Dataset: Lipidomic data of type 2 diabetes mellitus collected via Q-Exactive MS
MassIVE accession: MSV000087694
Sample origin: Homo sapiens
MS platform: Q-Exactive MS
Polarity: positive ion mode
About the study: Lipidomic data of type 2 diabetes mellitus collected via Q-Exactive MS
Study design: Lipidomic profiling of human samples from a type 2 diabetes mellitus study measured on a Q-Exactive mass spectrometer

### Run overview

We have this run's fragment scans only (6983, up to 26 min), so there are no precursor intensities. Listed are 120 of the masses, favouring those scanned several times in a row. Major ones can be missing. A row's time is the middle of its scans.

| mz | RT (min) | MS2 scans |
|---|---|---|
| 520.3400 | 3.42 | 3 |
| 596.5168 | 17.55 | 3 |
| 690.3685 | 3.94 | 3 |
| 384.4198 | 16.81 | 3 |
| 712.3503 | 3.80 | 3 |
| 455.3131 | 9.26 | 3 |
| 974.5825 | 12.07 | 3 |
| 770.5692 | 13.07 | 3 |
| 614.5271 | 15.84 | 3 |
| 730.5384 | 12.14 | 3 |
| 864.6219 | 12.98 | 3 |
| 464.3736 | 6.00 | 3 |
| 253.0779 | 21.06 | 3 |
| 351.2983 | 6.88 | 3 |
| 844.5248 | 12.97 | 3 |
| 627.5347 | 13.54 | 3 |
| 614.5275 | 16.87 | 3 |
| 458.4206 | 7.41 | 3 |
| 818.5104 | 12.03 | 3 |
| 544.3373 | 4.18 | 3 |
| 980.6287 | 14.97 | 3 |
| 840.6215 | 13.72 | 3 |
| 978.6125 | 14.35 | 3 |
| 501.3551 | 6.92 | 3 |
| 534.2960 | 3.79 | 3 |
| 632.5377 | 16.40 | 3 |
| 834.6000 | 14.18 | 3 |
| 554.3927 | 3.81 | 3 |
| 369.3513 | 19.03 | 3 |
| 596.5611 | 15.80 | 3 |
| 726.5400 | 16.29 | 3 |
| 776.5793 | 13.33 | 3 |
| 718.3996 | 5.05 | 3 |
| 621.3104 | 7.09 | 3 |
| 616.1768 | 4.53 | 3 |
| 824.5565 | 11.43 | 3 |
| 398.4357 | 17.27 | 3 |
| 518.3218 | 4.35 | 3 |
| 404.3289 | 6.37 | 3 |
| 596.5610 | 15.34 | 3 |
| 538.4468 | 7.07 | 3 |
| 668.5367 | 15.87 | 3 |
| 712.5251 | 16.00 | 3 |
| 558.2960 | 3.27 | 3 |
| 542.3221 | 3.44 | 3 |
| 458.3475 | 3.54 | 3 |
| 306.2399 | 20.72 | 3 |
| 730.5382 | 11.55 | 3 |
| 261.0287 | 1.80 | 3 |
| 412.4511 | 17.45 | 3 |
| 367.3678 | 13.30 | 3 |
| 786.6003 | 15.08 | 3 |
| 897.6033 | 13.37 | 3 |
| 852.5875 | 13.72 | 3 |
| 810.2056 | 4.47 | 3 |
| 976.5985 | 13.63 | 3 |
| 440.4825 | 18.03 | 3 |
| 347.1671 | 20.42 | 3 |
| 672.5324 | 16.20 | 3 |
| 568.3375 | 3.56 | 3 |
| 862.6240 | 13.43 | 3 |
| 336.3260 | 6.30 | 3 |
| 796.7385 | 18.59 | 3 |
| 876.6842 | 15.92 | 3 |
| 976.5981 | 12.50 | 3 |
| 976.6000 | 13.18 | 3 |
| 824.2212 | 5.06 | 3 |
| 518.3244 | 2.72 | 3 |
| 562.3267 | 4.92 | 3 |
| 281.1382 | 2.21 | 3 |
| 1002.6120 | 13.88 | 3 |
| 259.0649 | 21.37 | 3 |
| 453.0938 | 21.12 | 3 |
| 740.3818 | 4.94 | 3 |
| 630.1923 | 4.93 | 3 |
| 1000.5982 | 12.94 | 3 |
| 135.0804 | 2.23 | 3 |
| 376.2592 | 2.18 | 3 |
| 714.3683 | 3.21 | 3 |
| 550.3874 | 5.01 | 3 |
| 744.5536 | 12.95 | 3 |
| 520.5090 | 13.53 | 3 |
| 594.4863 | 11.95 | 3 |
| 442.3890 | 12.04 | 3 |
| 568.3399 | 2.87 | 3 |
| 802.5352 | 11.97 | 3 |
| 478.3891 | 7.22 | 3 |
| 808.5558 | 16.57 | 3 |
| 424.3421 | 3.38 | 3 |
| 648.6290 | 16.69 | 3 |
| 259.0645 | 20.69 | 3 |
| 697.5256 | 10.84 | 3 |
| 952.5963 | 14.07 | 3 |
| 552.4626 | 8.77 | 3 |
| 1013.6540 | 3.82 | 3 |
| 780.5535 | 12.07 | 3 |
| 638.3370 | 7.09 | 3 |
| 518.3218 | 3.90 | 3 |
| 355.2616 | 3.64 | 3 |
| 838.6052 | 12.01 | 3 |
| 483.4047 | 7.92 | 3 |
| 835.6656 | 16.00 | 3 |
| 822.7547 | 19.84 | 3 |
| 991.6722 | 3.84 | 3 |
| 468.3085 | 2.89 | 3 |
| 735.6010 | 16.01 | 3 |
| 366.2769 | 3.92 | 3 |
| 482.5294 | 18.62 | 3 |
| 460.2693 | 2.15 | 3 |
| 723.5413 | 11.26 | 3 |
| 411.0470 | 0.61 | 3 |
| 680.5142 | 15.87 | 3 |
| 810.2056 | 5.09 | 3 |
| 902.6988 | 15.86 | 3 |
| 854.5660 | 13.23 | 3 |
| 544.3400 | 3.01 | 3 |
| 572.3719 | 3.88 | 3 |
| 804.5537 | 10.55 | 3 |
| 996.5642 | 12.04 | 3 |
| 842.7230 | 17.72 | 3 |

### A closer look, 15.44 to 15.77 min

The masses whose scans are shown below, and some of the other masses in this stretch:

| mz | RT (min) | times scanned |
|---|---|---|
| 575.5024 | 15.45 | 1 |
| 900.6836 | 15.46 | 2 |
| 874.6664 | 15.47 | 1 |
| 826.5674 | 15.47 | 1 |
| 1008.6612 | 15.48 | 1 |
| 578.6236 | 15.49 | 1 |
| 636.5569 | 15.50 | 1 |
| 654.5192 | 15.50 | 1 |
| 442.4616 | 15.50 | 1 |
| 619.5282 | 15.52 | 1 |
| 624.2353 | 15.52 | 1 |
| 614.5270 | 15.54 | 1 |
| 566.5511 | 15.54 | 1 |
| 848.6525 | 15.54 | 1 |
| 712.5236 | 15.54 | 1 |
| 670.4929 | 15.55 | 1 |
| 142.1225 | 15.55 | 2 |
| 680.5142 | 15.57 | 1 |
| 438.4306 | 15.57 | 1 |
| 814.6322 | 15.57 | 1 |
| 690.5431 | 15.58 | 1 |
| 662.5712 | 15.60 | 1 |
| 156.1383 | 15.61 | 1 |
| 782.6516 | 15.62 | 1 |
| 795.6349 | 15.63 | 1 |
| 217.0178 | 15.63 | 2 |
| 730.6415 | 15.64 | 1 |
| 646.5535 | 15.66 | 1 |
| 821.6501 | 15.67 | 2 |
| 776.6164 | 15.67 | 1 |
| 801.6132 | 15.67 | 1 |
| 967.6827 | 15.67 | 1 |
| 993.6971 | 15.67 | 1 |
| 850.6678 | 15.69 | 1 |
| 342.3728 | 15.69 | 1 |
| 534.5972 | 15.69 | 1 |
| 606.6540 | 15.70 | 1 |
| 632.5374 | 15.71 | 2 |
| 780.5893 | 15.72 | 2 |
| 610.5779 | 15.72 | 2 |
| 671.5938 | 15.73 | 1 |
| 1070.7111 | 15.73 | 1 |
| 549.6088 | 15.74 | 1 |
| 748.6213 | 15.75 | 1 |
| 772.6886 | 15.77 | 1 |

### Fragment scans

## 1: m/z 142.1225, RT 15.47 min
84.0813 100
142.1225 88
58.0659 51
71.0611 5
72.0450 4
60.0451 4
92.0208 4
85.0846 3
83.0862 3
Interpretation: Ion C8H16NO+, likely [M+H]+ of C8H15NO; structure open.
Peaks: 58.0659 C3H8N+ (C5H8O lost); 84.0813 C5H10N+ (C3H6O lost); 142.1225 C8H16NO+ (precursor)

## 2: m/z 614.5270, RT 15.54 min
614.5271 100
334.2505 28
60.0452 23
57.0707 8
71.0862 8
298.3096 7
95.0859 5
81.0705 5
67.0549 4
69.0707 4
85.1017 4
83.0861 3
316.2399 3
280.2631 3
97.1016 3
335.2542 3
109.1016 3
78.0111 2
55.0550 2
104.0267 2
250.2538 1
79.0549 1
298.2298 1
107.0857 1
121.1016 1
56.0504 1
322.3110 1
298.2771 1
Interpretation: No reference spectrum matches. Formula: undetermined. Small ions: 109.1016 C8H13+, 97.1016 C7H13+, 95.0859 C7H11+, 85.1017 C6H13+, 83.0861 C6H11+, 81.0705 C6H9+, 71.0862 C5H11+, 67.0549 C5H7+.

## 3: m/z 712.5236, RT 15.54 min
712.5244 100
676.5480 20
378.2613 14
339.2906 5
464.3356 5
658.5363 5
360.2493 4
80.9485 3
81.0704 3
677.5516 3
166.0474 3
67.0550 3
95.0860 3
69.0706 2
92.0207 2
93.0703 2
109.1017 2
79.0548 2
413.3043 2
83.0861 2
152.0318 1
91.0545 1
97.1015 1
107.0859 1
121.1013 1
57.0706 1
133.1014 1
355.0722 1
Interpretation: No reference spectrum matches. Formula: undetermined. Losses from the precursor: HCl to 676.5480. Small ions: 109.1017 C8H13+, 97.1015 C7H13+, 95.0860 C7H11+, 93.0703 C7H9+, 91.0545 C7H7+, 83.0861 C6H11+, 81.0704 C6H9+, 79.0548 C6H7+, 69.0706 C5H9+, 67.0550 C5H7+.

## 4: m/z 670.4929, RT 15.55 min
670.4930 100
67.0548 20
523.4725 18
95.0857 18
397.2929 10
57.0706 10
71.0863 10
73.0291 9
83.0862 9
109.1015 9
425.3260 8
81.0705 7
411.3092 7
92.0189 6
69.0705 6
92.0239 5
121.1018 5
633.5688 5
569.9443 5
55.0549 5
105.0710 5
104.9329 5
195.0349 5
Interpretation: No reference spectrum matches. Formula: undetermined. Small ions: 121.1018 C9H13+, 109.1015 C8H13+, 95.0857 C7H11+, 83.0862 C6H11+, 81.0705 C6H9+, 73.0291 C3H5O2+, 71.0863 C5H11+, 69.0705 C5H9+, 67.0548 C5H7+, 55.0549 C4H7+.

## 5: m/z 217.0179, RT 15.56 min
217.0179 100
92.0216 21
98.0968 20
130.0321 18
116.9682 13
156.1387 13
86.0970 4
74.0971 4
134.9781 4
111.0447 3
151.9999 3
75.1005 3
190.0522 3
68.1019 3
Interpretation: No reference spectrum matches. Formula: undetermined. Small ions: 111.0447 C6H7O2+.

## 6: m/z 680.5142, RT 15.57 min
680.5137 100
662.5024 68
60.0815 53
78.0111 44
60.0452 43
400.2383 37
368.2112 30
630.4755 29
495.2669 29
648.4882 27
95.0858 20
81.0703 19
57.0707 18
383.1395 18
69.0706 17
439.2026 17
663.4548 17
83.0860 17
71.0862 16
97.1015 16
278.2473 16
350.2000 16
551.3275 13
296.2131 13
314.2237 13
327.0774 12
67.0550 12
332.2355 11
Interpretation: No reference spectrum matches. Formula: undetermined. Small ions: 97.1015 C7H13+, 95.0858 C7H11+, 83.0860 C6H11+, 81.0703 C6H9+, 71.0862 C5H11+, 69.0706 C5H9+, 67.0550 C5H7+.

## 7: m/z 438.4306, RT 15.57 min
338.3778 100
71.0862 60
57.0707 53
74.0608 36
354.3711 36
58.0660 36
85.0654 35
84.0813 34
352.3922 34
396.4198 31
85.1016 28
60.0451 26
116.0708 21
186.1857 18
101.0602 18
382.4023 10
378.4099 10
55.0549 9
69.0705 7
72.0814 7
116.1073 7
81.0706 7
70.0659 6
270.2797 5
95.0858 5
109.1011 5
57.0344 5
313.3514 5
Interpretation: Ion formula probably C28H56NO2+.
Peaks: 55.0549 C4H7+; 57.0344 C3H5O+; 57.0707 C4H9+; 58.0660 C3H8N+; 60.0451 C2H6NO+; 69.0705 C5H9+; 70.0659 C4H8N+; 71.0862 C5H11+; 72.0814 C4H10N+; 74.0608 C3H8NO+; 81.0706 C6H9+; 84.0813 C5H10N+; 85.0654 C5H9O+; 85.1016 C6H13+; 95.0858 C7H11+; 101.0602 C5H9O2+; 109.1011 C8H13+; 116.0708 C5H10NO2+; 116.1073 C6H14NO+; 186.1857 C11H24NO+; 270.2797 C17H36NO+ (C11H20O lost); 378.4099 C26H52N+ (C2H4O2 lost)

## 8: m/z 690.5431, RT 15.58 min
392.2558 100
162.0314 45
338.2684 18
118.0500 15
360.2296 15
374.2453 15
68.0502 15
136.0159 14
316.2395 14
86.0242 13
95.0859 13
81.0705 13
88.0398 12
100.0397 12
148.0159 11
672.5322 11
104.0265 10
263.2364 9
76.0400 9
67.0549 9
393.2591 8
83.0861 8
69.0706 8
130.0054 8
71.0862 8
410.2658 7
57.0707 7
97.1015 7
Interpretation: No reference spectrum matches. Formula: undetermined. Small ions: 118.0500 C4H8NO3+, 100.0397 C4H6NO2+, 97.1015 C7H13+, 95.0859 C7H11+, 88.0398 C3H6NO2+, 86.0242 C3H4NO2+, 83.0861 C6H11+, 81.0705 C6H9+, 76.0400 C2H6NO2+, 71.0862 C5H11+, 69.0706 C5H9+, 68.0502 C4H6N+, 67.0549 C5H7+.

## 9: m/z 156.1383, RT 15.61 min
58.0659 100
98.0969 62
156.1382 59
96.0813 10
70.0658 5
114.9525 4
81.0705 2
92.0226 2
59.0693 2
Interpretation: Tentatively Triacetonamine, CC1(C)CC(=O)CC(C)(C)N1 (C9H17NO, [M+H]+).
Peaks: 58.0659 C3H8N+ (C6H10O lost); 70.0658 C4H8N+ (C5H10O lost); 96.0813 C6H10N+ (C3H8O lost); 98.0969 C6H12N+ (C3H6O lost); 156.1382 C9H18NO+ (precursor)
Candidates for C9H17NO [M+H]+, with the chance of each: Triacetonamine, CC1(C)CC(=O)CC(C)(C)N1: 66%; not listed: 34%

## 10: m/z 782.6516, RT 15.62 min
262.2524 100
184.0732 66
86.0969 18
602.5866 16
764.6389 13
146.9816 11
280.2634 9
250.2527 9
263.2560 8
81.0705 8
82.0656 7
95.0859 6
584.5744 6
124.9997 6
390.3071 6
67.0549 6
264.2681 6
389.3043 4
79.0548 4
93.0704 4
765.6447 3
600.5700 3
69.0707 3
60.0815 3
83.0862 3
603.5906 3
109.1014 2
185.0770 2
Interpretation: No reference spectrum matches. Formula: undetermined. Small ions: 95.0859 C7H11+, 86.0969 C5H12N+, 82.0656 C5H8N+, 81.0705 C6H9+, 67.0549 C5H7+.

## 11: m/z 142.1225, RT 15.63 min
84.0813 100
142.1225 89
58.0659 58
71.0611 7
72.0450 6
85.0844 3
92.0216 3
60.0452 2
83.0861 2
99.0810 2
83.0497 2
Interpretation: Ion C8H16NO+, likely [M+H]+ of C8H15NO; structure open.
Peaks: 58.0659 C3H8N+ (C5H8O lost); 72.0450 C3H6NO+ (C5H10 lost); 84.0813 C5H10N+ (C3H6O lost); 142.1225 C8H16NO+ (precursor)

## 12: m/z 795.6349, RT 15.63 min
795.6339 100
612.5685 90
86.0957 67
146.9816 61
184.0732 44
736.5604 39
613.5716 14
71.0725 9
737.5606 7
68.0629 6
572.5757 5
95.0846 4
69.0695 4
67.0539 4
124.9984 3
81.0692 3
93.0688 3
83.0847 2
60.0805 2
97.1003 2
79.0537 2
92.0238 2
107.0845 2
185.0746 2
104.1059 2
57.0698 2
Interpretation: Composition C44H89N2NaO6P+; not identified further.

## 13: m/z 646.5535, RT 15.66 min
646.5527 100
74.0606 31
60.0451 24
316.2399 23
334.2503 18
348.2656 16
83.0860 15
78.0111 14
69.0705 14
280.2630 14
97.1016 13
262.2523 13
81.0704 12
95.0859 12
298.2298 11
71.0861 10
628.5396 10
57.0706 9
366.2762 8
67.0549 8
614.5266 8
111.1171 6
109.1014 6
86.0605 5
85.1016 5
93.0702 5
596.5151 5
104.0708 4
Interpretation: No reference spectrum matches. Formula: undetermined. Small ions: 111.1171 C8H15+, 109.1014 C8H13+, 104.0708 C4H10NO2+, 97.1016 C7H13+, 95.0859 C7H11+, 93.0702 C7H9+, 86.0605 C4H8NO+, 85.1016 C6H13+, 83.0860 C6H11+, 81.0704 C6H9+, 74.0606 C3H8NO+, 71.0861 C5H11+, 69.0705 C5H9+, 67.0549 C5H7+.

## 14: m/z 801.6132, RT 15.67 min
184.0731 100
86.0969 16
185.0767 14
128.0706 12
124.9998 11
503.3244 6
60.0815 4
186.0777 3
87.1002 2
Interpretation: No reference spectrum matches. Formula: undetermined. Small ions: 128.0706 C6H10NO2+, 86.0969 C5H12N+.

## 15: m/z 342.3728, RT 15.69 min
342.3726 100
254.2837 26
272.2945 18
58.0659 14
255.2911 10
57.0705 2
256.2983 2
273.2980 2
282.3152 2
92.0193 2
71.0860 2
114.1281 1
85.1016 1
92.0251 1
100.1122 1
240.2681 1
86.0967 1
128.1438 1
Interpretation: Composition C22H48NO+; not identified further.

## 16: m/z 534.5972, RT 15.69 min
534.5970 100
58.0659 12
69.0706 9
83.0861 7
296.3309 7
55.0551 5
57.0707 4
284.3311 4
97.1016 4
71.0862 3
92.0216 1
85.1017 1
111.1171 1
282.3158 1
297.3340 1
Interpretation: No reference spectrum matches. Formula: undetermined. Small ions: 111.1171 C8H15+, 97.1016 C7H13+, 85.1017 C6H13+, 83.0861 C6H11+, 71.0862 C5H11+, 69.0706 C5H9+.

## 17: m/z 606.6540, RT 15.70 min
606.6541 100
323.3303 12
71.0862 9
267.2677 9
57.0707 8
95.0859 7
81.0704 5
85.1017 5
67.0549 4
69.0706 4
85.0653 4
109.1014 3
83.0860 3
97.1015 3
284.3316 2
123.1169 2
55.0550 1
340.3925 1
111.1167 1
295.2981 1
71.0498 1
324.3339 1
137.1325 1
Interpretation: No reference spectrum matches. Formula: undetermined. Small ions: 137.1325 C10H17+, 123.1169 C9H15+, 111.1167 C8H15+, 109.1014 C8H13+, 97.1015 C7H13+, 95.0859 C7H11+, 85.1017 C6H13+, 85.0653 C5H9O+, 83.0860 C6H11+, 81.0704 C6H9+, 71.0862 C5H11+, 71.0498 C4H7O+, 69.0706 C5H9+, 67.0549 C5H7+.

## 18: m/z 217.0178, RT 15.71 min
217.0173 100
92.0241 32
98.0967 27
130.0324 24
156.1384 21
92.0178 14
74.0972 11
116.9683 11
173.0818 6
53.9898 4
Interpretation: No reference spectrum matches. Formula: undetermined.

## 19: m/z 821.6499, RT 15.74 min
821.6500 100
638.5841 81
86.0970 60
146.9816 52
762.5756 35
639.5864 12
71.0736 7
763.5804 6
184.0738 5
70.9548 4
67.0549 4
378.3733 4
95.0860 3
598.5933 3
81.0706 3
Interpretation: Composition C46H91N2NaO6P+; not identified further.

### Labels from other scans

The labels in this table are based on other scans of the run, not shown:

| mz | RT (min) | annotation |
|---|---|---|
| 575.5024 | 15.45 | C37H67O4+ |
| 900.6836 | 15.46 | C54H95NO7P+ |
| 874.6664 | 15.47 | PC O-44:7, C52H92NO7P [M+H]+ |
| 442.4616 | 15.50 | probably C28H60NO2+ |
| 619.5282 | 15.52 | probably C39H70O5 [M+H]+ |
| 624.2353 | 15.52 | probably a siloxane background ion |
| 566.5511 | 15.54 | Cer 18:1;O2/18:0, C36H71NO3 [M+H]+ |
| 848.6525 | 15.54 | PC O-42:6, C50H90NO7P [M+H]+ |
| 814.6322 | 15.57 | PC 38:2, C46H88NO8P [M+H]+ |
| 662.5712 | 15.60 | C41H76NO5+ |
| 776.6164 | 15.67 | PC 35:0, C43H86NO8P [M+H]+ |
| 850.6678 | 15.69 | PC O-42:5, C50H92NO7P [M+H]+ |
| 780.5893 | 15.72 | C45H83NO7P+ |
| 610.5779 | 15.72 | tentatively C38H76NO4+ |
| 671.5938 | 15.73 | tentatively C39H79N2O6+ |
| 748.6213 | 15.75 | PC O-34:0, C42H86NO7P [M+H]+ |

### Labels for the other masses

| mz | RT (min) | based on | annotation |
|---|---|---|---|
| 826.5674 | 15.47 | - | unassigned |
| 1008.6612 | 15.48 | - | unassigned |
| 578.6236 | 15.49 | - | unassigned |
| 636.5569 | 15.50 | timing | probably [M+NH4]+ of the molecule that gives 619.5282 (C39H70O5) |
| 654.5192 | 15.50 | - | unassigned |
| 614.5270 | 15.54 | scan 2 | unassigned |
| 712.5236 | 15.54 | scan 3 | unassigned |
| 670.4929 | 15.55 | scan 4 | unassigned |
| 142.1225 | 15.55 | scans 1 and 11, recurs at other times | probably C8H15NO [M+H]+ (perhaps background, or a peak's tail) |
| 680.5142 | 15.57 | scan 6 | unassigned |
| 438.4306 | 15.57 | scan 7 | tentatively C28H56NO2+ |
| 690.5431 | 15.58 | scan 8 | unassigned |
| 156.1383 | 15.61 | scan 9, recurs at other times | tentatively Triacetonamine, C9H17NO [M+H]+, usually a lab contaminant (perhaps background, or a peak's tail) |
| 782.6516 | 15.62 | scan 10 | unassigned |
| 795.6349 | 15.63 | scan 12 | probably C44H89N2NaO6P+ |
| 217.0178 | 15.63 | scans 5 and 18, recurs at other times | unassigned (perhaps background, or a peak's tail) |
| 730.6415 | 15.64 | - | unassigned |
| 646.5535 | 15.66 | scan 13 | unassigned |
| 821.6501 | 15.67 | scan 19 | probably C46H91N2NaO6P+ |
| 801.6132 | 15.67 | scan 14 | unassigned |
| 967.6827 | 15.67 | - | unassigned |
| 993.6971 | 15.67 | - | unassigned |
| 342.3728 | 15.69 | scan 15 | probably C22H48NO+ |
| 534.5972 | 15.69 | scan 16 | unassigned |
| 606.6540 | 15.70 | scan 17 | unassigned |
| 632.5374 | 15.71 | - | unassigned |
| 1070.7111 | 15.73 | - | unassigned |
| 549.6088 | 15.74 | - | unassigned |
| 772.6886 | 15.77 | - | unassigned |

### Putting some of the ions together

- At 15.52 min, 2 masses probably come from one molecule, C39H70O5: 619.5282 [M+H]+ and 636.5569 [M+NH4]+.